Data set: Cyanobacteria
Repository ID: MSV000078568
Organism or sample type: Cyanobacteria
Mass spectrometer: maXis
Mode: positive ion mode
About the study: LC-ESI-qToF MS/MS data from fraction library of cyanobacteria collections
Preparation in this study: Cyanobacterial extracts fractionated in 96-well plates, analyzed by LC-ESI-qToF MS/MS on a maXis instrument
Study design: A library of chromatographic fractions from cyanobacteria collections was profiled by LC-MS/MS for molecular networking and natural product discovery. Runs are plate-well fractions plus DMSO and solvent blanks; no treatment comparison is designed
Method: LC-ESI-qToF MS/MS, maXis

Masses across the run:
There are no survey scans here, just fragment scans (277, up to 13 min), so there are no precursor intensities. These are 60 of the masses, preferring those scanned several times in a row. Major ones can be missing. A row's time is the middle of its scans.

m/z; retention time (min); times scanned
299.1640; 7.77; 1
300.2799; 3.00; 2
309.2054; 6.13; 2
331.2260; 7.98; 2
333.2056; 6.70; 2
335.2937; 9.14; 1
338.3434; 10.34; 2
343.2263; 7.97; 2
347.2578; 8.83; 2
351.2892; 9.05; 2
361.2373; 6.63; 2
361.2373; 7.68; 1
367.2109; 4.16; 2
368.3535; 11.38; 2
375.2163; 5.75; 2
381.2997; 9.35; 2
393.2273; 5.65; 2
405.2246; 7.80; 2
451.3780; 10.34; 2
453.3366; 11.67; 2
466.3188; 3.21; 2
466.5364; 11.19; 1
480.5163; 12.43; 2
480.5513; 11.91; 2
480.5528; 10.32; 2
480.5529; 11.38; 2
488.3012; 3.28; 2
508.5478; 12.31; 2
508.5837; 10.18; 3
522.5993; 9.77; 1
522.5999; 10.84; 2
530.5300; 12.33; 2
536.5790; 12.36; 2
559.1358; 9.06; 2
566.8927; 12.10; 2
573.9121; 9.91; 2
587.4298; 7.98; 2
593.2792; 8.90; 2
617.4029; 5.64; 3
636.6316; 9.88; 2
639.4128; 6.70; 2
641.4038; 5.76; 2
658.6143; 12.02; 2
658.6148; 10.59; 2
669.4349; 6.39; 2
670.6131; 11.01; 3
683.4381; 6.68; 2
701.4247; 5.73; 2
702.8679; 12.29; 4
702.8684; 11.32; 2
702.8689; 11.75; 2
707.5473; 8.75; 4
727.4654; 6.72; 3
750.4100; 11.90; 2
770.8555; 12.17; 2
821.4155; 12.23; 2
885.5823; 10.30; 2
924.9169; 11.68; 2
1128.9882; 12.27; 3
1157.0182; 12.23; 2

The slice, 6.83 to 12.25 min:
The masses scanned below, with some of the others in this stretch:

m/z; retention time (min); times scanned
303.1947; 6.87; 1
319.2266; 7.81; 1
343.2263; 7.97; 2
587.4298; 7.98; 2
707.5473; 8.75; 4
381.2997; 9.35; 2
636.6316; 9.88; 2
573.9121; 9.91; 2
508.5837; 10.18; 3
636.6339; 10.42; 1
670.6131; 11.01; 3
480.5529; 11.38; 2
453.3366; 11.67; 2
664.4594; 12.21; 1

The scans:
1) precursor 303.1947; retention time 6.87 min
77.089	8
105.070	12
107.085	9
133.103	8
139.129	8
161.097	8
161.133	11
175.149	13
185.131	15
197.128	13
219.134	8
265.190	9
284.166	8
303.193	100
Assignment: Tentative composition C19H27O3+.

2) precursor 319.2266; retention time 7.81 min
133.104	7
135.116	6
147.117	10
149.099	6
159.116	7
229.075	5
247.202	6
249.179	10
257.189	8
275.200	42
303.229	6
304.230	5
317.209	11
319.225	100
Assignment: Ion formula C20H31O3+; adduct and structure open.
Peak formulas, by exact mass:
- m/z 319.225 C20H31O3+ (precursor)
- m/z 275.200 C18H27O2+ loss of C2H4O
- m/z 257.189 C18H25O+ loss of C2H6O2
- m/z 159.116 C12H15+
- m/z 147.117 C11H15+
- m/z 135.116 C10H15+

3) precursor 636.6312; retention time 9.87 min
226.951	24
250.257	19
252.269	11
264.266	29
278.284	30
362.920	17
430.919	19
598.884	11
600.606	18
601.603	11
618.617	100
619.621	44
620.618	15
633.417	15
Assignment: Likely formula C41H81NO3 ([M+H]+, ion C41H82NO3+). Likely class: Sphingolipids.
Peak formulas, by exact mass:
- m/z 618.617 C41H80NO2+ loss of H2O
- m/z 600.606 C41H78NO+ loss of 2 H2O
- m/z 278.284 C19H36N+
- m/z 264.266 C18H34N+
- m/z 252.269 C17H34N+

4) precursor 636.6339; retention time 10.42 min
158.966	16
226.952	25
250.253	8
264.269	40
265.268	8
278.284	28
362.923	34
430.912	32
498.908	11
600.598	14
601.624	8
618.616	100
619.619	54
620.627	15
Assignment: A weak lead: Cer 41:1;O2, C41H81NO3, [M+H]+.
Peak formulas, by exact mass:
- m/z 618.616 C41H80NO2+ loss of H2O
- m/z 278.284 C19H36N+
- m/z 264.269 C18H34N+
- m/z 250.253 C17H32N+

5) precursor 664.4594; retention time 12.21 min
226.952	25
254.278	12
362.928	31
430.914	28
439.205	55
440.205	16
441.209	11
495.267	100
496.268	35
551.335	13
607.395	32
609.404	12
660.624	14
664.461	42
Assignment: Tentative composition C42H64O4P+. What was isolated is the M+1 isotope of that ion.

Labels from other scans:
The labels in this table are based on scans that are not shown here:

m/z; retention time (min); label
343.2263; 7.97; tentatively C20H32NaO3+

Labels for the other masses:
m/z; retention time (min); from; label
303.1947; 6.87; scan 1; tentatively C19H27O3+
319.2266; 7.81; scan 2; C20H31O3+
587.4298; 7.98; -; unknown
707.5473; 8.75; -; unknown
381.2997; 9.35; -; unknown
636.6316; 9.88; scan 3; probably C41H81NO3 [M+H]+
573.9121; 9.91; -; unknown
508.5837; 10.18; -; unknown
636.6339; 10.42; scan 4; tentatively Cer 41:1;O2, C41H81NO3 [M+H]+
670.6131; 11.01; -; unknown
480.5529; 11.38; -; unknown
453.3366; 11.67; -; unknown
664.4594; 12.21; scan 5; perhaps an isotope peak of C42H64O4P+